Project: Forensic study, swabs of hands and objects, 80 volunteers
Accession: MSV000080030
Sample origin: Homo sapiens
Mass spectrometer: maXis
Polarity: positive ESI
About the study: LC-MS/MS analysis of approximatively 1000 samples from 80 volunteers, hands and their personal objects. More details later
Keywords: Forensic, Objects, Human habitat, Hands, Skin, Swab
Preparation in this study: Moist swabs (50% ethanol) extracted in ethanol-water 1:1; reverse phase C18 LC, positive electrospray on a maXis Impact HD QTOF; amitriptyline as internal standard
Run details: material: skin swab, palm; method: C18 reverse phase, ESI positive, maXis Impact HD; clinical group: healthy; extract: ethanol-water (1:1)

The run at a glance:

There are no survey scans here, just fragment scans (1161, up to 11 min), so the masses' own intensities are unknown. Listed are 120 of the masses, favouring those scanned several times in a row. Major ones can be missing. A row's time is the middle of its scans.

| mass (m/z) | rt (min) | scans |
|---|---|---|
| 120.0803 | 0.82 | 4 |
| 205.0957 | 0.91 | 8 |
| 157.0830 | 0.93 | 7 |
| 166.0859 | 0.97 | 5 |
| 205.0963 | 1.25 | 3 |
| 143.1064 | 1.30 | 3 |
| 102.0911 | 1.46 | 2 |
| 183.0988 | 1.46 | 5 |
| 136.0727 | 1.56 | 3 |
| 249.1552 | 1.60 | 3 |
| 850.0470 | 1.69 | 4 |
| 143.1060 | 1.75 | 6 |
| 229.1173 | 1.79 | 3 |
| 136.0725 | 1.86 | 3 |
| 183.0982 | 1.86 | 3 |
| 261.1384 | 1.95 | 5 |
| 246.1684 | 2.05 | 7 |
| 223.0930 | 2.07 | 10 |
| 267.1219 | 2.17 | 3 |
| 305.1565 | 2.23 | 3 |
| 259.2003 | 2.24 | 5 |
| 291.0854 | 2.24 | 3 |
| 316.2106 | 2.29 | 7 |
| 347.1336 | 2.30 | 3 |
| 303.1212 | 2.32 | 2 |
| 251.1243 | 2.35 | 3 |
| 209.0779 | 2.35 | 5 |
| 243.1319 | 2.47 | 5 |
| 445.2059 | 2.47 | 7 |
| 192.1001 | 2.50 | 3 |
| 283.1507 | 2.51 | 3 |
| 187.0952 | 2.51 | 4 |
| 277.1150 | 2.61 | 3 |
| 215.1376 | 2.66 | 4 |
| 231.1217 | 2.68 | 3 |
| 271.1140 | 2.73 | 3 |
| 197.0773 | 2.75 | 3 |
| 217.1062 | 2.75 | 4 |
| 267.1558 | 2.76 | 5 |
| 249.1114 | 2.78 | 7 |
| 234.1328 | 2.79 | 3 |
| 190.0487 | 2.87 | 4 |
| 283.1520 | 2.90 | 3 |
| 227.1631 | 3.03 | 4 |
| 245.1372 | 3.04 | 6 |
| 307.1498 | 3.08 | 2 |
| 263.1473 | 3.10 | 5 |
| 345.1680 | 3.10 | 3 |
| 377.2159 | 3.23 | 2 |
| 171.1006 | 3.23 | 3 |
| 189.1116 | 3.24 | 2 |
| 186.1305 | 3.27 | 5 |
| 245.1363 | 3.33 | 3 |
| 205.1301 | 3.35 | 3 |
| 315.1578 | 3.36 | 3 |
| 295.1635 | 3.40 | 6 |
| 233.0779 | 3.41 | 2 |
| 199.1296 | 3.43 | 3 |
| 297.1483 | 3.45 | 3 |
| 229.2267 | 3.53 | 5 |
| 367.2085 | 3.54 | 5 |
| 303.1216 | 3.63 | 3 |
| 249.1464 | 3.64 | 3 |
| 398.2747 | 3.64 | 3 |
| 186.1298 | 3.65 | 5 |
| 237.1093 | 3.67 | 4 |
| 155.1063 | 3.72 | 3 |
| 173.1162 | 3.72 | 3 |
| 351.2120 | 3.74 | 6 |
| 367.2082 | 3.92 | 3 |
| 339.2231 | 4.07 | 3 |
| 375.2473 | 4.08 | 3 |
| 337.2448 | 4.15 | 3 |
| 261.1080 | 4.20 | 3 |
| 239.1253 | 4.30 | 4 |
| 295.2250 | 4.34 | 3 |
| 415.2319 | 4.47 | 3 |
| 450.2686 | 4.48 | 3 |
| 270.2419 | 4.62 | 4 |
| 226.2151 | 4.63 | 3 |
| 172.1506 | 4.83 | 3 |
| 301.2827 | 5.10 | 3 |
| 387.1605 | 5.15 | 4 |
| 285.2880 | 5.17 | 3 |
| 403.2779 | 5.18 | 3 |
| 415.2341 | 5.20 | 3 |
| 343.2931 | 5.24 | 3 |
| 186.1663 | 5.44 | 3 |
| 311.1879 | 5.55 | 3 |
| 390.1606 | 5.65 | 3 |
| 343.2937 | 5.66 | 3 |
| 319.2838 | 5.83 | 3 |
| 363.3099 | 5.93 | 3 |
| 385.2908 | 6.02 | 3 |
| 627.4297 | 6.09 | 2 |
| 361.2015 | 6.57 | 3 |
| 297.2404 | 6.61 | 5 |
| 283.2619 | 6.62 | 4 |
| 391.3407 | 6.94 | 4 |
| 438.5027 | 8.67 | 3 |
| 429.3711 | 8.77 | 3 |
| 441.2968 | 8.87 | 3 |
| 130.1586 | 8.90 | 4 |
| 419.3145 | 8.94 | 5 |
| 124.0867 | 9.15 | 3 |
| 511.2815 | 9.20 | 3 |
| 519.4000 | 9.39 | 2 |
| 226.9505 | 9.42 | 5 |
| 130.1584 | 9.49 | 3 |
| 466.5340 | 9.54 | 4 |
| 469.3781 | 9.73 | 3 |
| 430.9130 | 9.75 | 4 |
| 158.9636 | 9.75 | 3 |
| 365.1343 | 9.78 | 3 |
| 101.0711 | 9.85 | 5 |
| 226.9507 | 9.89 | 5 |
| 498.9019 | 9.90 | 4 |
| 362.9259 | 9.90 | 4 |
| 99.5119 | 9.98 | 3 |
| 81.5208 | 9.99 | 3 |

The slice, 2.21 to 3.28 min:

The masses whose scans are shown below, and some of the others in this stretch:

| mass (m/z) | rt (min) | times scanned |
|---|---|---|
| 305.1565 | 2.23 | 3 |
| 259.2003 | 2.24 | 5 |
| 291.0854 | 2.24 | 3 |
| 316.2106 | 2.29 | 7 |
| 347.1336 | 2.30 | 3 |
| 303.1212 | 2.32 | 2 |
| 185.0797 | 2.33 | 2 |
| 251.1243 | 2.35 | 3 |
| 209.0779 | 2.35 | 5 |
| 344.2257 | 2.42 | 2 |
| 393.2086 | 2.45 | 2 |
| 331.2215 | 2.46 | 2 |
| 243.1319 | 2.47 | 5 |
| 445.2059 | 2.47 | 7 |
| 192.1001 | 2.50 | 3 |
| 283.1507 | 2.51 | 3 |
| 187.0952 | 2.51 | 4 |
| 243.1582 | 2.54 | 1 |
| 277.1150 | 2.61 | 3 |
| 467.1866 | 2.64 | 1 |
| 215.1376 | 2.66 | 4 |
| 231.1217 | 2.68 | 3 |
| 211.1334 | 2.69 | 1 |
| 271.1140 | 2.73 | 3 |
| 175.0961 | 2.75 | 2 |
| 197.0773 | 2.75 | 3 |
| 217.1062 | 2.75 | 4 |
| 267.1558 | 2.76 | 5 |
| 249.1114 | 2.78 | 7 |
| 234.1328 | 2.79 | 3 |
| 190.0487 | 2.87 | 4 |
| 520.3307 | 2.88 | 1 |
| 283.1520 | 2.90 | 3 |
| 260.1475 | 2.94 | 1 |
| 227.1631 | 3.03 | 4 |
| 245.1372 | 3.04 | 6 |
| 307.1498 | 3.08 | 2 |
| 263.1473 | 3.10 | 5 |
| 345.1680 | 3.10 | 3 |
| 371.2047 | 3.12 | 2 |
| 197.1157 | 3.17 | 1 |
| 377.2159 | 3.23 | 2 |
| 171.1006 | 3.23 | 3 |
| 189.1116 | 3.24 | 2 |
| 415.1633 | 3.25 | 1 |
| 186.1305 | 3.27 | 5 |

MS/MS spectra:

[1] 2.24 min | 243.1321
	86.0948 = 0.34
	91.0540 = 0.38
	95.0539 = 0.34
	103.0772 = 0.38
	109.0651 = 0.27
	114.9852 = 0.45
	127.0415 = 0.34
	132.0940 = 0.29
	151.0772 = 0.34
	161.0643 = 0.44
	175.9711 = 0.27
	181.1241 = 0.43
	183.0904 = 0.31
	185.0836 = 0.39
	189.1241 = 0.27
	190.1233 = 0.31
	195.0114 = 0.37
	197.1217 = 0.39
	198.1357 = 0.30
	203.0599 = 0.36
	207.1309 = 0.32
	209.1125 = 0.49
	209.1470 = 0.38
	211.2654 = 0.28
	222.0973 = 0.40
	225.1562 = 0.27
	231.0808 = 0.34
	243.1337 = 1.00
Ion formula probably C11H19N2O4+. This scan alone may not settle the call. Some main peaks are unassigned, so the spectrum may be mixed.

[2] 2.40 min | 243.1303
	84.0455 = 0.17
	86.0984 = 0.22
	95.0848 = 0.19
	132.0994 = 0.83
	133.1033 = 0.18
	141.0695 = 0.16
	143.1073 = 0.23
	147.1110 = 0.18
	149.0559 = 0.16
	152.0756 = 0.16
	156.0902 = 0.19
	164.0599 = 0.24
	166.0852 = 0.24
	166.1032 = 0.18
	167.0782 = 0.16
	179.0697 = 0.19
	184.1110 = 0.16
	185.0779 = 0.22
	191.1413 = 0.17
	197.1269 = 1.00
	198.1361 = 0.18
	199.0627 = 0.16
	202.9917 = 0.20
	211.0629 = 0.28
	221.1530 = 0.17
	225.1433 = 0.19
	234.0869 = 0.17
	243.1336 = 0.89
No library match. No confident formula. Small ions: 143.1073 C8H15O2+.

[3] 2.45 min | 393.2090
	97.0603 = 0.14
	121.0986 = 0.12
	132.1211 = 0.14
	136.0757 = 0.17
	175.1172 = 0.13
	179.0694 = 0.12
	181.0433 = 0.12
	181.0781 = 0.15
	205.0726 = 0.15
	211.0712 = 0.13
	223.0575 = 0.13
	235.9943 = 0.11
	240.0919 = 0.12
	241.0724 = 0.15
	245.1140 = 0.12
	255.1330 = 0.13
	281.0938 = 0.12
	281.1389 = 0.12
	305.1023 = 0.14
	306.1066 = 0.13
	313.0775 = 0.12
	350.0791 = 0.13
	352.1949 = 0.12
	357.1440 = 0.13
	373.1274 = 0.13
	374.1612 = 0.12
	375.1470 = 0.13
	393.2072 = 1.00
Ion formula C16H34NaO9+; adduct and structure open. Another ion of the same compound would help confirm this. Some main peaks are unassigned, so the spectrum may be mixed.

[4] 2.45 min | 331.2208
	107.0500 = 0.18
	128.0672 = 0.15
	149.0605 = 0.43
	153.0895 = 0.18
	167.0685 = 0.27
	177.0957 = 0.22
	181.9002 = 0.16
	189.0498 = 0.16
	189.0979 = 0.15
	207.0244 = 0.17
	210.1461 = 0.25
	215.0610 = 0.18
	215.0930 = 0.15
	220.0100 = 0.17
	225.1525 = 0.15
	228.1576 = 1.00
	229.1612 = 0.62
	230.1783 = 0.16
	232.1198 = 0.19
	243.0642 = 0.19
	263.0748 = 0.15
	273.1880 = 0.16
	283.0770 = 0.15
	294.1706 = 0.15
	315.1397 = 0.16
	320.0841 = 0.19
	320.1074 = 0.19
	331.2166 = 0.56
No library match. No confident formula.

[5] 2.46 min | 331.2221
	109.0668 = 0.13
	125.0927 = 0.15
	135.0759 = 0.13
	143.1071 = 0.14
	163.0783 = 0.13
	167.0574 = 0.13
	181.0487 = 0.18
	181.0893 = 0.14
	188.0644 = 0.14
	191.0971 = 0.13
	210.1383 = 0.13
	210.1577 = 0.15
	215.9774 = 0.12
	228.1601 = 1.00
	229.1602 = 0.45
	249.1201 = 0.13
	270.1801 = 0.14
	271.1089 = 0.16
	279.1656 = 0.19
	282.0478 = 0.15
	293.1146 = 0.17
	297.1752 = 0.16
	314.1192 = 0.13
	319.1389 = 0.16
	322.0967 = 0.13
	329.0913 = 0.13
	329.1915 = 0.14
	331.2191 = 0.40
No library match. No confident formula. Small ions: 143.1071 C8H15O2+.

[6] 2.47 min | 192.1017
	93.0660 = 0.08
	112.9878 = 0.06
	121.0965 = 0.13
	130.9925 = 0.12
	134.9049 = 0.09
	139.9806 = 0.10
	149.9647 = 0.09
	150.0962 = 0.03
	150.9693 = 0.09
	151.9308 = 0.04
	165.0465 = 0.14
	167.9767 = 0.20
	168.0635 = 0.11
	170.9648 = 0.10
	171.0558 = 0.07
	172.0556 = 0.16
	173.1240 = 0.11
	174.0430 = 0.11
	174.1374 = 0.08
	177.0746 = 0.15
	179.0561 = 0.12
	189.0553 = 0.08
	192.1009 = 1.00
Ion formula probably C11H14NO2+. This scan alone may not settle the call. Some main peaks are unassigned, so the spectrum may be mixed.

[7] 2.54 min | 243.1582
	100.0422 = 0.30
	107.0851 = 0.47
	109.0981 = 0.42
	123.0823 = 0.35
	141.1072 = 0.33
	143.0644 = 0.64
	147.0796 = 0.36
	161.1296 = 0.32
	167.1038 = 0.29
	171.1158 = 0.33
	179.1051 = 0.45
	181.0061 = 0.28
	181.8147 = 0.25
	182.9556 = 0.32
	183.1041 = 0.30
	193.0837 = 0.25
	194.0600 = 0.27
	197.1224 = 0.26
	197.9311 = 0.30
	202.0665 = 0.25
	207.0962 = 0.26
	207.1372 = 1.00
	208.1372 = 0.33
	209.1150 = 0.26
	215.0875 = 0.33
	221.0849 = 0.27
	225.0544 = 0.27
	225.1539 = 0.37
Ion formula probably C13H23O4+. Some main peaks are unassigned, so the spectrum may be mixed.

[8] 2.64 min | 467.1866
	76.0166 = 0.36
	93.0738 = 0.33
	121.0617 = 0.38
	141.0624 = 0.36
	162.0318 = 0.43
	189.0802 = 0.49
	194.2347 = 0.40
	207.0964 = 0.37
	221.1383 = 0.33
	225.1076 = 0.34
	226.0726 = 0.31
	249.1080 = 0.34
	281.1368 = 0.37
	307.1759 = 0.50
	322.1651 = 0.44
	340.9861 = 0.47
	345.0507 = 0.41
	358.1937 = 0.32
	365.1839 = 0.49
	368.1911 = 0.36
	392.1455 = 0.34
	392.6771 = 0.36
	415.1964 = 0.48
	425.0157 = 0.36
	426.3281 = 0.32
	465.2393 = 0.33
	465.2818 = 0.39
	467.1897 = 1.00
Ion formula probably C21H32NaO10+. Another ion of the same compound would help confirm this.

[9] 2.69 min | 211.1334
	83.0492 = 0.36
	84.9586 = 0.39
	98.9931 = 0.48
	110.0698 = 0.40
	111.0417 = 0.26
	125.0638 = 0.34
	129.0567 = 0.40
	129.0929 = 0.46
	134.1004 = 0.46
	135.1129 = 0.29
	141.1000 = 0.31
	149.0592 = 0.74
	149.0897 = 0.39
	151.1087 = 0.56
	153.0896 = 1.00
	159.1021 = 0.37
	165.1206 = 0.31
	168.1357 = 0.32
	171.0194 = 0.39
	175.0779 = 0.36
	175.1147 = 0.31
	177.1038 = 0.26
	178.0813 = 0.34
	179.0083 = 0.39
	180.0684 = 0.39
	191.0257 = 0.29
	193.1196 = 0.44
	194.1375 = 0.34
Ion formula probably C12H19O3+. Some main peaks are unassigned, so the spectrum may be mixed.

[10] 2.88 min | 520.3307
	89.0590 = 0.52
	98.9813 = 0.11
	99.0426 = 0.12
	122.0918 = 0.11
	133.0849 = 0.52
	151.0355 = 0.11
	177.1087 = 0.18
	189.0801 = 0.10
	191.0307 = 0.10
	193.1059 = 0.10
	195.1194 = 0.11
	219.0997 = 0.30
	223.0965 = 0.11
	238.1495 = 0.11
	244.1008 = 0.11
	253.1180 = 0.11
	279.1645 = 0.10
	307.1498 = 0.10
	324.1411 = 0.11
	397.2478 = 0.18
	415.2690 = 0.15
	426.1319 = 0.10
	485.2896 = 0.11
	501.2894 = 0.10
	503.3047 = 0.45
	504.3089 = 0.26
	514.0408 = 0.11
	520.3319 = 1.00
Ion formula probably C22H50NO12+. This scan alone may not settle the call.

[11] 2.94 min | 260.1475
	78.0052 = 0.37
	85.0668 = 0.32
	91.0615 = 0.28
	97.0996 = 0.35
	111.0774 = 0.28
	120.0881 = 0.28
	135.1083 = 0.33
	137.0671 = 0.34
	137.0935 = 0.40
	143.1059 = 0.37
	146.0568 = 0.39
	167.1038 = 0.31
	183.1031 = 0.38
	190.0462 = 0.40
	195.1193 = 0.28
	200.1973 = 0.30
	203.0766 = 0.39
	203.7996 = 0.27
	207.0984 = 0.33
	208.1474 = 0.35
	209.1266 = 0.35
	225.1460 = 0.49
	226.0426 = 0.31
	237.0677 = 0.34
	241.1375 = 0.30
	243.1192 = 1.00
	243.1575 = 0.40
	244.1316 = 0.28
Ion formula probably C12H22NO5+. This spectrum alone may not be enough to confirm it. Some main peaks are unassigned, so the spectrum may be mixed.

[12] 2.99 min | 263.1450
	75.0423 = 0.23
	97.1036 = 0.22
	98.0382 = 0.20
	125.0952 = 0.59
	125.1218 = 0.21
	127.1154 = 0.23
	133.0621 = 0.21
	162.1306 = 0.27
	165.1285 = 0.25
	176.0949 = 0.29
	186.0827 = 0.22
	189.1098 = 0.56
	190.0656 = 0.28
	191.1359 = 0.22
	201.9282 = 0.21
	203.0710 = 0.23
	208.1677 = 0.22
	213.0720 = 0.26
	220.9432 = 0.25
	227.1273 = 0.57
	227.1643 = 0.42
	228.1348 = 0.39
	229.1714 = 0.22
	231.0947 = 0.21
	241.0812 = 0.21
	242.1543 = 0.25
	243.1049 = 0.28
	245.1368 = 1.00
Ion formula probably C8H19N6O4+. This spectrum alone may not be enough to confirm it. Some main peaks are unassigned, so the spectrum may be mixed.

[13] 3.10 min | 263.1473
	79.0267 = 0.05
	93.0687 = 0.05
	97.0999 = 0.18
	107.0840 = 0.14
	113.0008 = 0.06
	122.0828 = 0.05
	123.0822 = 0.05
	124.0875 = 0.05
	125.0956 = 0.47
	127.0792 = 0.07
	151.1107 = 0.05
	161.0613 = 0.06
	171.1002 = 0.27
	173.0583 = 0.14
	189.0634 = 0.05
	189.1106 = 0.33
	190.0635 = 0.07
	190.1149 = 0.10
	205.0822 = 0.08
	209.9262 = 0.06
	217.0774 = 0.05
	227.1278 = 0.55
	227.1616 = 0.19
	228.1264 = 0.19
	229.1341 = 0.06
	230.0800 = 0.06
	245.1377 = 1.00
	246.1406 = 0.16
Likely formula C12H22O6 ([M+H]+, ion C12H23O6+). Likely class: Hydroxy acids and derivatives.
Annotated peaks:
- m/z 93.0687 C7H9+
- m/z 97.0999 C7H13+
- m/z 107.0840 C8H11+
- m/z 125.0956 C8H13O+
- m/z 151.1107 C10H15O+
- m/z 171.1002 C9H15O3+ (loss of C3H8O3)
- m/z 189.1106 C9H17O4+ (loss of C3H6O2)
- m/z 227.1278 C12H19O4+ (loss of 2 H2O)
- m/z 245.1377 C12H21O5+ (loss of H2O)

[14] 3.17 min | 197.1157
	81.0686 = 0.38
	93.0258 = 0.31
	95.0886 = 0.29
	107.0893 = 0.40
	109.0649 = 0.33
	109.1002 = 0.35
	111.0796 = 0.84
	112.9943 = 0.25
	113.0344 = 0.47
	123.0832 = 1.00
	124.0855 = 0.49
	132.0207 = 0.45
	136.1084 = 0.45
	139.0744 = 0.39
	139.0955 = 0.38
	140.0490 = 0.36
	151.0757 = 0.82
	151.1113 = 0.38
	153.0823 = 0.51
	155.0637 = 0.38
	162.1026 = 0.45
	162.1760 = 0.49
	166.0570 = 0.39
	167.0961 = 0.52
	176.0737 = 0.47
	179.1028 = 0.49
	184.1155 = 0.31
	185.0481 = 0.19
Ion formula probably C11H17O3+. Some main peaks are unassigned, so the spectrum may be mixed.

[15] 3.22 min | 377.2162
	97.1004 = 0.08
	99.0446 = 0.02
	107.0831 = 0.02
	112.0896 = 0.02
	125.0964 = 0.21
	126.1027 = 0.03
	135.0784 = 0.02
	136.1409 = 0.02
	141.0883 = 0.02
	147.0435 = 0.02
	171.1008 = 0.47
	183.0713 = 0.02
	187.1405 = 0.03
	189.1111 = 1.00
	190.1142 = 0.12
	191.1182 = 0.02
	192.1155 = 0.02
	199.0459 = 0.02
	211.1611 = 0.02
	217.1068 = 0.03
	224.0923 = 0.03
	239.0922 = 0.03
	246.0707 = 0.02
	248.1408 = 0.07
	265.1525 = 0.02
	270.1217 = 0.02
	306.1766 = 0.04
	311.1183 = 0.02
Ion formula C18H33O8+; adduct and structure open.
Annotated peaks:
- m/z 97.1004 C7H13+
- m/z 125.0964 C8H13O+
- m/z 171.1008 C9H15O3+
- m/z 189.1111 C9H17O4+

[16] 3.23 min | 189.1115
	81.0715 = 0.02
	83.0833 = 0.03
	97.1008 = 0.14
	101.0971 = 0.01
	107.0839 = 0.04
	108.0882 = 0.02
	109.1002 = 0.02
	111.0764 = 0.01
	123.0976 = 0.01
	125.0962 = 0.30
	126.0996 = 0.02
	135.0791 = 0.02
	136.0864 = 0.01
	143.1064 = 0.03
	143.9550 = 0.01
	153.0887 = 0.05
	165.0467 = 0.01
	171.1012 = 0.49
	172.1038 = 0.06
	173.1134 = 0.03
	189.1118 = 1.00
[M+H]+ of Azelaic acid (C9H16O4); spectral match. O=C(O)CCCCCCCC(=O)O.
Annotated peaks:
- m/z 97.1008 C7H13+ (loss of C2H4O4)
- m/z 109.1002 C8H13+ (loss of CH4O4)
- m/z 125.0962 C8H13O+ (loss of CH2O2 + H2O)
- m/z 135.0791 C9H11O+ (loss of 3 H2O)
- m/z 143.1064 C8H15O2+ (loss of CH2O2)
- m/z 171.1012 C9H15O3+ (loss of H2O)
- m/z 189.1118 C9H17O4+ (precursor)

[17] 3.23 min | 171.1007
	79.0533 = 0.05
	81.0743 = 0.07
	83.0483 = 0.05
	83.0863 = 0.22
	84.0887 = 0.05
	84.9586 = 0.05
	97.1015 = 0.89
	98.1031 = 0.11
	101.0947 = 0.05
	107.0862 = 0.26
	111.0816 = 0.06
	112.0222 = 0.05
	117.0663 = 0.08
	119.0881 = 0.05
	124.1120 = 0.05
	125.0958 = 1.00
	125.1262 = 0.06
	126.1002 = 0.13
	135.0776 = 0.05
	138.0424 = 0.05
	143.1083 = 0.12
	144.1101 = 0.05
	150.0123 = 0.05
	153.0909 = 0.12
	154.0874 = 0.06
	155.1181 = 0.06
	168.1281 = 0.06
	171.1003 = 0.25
Comes out with scan 16, and together they fit one molecule, C9H16O4, as [M+H]+ there and [M+H-H2O]+ here. That would make the ion C9H15O3+.
Annotated peaks:
- m/z 79.0533 C6H7+ (loss of C3H8O3)
- m/z 83.0483 C5H7O+ (loss of C4H8O2)
- m/z 83.0863 C6H11+ (loss of C3H4O3)
- m/z 97.1015 C7H13+ (loss of C2H2O3)
- m/z 101.0947 C6H13O+ (loss of C3H2O2)
- m/z 107.0862 C8H11+ (loss of CH2O2 + H2O)
- m/z 125.0958 C8H13O+ (loss of CH2O2)
- m/z 153.0909 C9H13O2+ (loss of H2O)
- m/z 171.1003 C9H15O3+ (precursor)
Chance of each structure for C9H14O3 [M+H]+:
- 3-butyl-3-methyloxolane-2,5-dione, CCCCC1(C)CC(=O)OC1=O, p=0.06
- 4-butyloxane-2,6-dione, CCCCC1CC(=O)OC(=O)C1, p=0.04
- none of these, p=0.90

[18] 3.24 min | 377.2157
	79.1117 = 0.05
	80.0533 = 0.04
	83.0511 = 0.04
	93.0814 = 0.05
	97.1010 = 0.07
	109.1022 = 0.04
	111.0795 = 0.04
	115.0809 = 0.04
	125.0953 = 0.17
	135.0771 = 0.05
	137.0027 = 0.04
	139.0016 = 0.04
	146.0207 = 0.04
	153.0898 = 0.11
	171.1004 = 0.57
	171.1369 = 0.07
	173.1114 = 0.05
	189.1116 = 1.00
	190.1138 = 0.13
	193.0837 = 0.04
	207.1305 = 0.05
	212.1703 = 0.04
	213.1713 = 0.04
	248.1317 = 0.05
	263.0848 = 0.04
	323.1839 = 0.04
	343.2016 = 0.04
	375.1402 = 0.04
Comes out with scan 16, and together they fit one molecule, C9H16O4, as [M+H]+ there and [2M+H]+ here. That would make the ion C18H33O8+.
Annotated peaks:
- m/z 97.1010 C7H13+
- m/z 125.0953 C8H13O+
- m/z 153.0898 C9H13O2+
- m/z 171.1004 C9H15O3+
- m/z 171.1369 C10H19O2+
- m/z 189.1116 C9H17O4+
- m/z 323.1839 C18H27O5+ (loss of 3 H2O)

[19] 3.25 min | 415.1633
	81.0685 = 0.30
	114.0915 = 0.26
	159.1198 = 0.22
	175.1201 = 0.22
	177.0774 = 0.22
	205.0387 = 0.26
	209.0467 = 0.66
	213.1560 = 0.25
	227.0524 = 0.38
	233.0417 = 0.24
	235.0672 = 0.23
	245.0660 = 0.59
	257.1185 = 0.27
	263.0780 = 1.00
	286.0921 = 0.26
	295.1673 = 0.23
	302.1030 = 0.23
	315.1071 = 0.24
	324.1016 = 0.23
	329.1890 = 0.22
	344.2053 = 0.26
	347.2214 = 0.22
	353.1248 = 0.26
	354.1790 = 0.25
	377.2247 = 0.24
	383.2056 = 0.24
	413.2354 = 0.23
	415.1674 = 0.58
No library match. No confident formula. Precursor loses C3H9NO2 to 324.1016. Small ions: 114.0915 C6H12NO+.

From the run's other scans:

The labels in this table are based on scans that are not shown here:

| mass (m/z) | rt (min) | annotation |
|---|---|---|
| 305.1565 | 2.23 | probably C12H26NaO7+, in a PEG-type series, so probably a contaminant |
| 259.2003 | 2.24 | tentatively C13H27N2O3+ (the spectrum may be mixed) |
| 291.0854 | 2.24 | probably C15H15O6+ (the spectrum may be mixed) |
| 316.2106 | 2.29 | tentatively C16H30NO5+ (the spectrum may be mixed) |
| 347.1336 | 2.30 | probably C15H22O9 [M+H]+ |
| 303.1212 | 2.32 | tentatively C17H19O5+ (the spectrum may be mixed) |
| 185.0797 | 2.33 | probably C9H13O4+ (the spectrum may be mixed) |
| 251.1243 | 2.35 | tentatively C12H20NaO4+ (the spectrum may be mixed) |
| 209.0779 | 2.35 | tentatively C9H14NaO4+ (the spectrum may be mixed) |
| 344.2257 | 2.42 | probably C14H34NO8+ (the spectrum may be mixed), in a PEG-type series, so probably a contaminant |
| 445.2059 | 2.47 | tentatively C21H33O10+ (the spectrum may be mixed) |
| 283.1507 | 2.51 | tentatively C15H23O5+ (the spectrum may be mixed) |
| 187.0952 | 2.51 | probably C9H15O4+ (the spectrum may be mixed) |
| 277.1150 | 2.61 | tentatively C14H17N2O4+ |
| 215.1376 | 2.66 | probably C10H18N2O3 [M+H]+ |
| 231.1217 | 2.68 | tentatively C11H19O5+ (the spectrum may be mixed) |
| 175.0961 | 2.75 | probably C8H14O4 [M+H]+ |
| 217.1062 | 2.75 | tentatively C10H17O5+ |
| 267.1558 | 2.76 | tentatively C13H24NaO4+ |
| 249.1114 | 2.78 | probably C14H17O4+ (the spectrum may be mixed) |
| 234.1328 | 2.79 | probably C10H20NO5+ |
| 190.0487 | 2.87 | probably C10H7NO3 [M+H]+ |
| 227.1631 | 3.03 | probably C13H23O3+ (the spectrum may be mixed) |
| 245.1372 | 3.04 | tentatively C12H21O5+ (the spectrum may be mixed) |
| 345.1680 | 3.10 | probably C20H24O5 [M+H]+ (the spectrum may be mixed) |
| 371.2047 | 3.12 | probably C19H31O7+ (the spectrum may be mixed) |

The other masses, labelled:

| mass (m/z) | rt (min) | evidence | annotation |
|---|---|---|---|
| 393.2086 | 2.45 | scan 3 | probably C16H34NaO9+ (the spectrum may be mixed), in a PEG-type series, so probably a contaminant |
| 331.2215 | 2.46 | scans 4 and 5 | unknown |
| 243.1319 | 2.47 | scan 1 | tentatively C11H19N2O4+ (the spectrum may be mixed) |
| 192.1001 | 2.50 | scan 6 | tentatively C11H14NO2+ (the spectrum may be mixed) |
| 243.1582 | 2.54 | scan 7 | tentatively C13H23O4+ (the spectrum may be mixed) |
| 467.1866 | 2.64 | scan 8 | tentatively C21H32NaO10+ |
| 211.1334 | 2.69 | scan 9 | tentatively C12H19O3+ (the spectrum may be mixed) |
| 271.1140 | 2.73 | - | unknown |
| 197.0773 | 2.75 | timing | probably [M+Na]+ of the molecule that gives 175.0961 (C8H14O4) |
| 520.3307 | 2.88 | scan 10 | tentatively C22H50NO12+ |
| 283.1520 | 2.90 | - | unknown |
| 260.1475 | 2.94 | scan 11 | tentatively C12H22NO5+ (the spectrum may be mixed) |
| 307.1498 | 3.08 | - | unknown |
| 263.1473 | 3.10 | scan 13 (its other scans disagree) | probably C12H22O6 [M+H]+ |
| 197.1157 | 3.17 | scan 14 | tentatively C11H17O3+ (the spectrum may be mixed) |
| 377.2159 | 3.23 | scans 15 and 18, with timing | probably [2M+H]+ of the molecule that gives 189.1116 (putatively Azelaic acid) |
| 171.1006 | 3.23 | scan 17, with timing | probably [M+H-H2O]+ of the molecule that gives 189.1116 (putatively Azelaic acid) |
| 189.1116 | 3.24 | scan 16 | putatively Azelaic acid, C9H16O4 [M+H]+ |
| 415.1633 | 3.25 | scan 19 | unknown |
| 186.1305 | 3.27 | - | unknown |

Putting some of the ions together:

- At 2.75 min, 2 masses probably come from one molecule, C8H14O4: 175.0961 [M+H]+ and 197.0773 [M+Na]+.
- At 3.24 min, 3 masses probably come from one molecule, putatively Azelaic acid (C9H16O4): 189.1116 [M+H]+, 171.1006 [M+H-H2O]+ and 377.2159 [2M+H]+.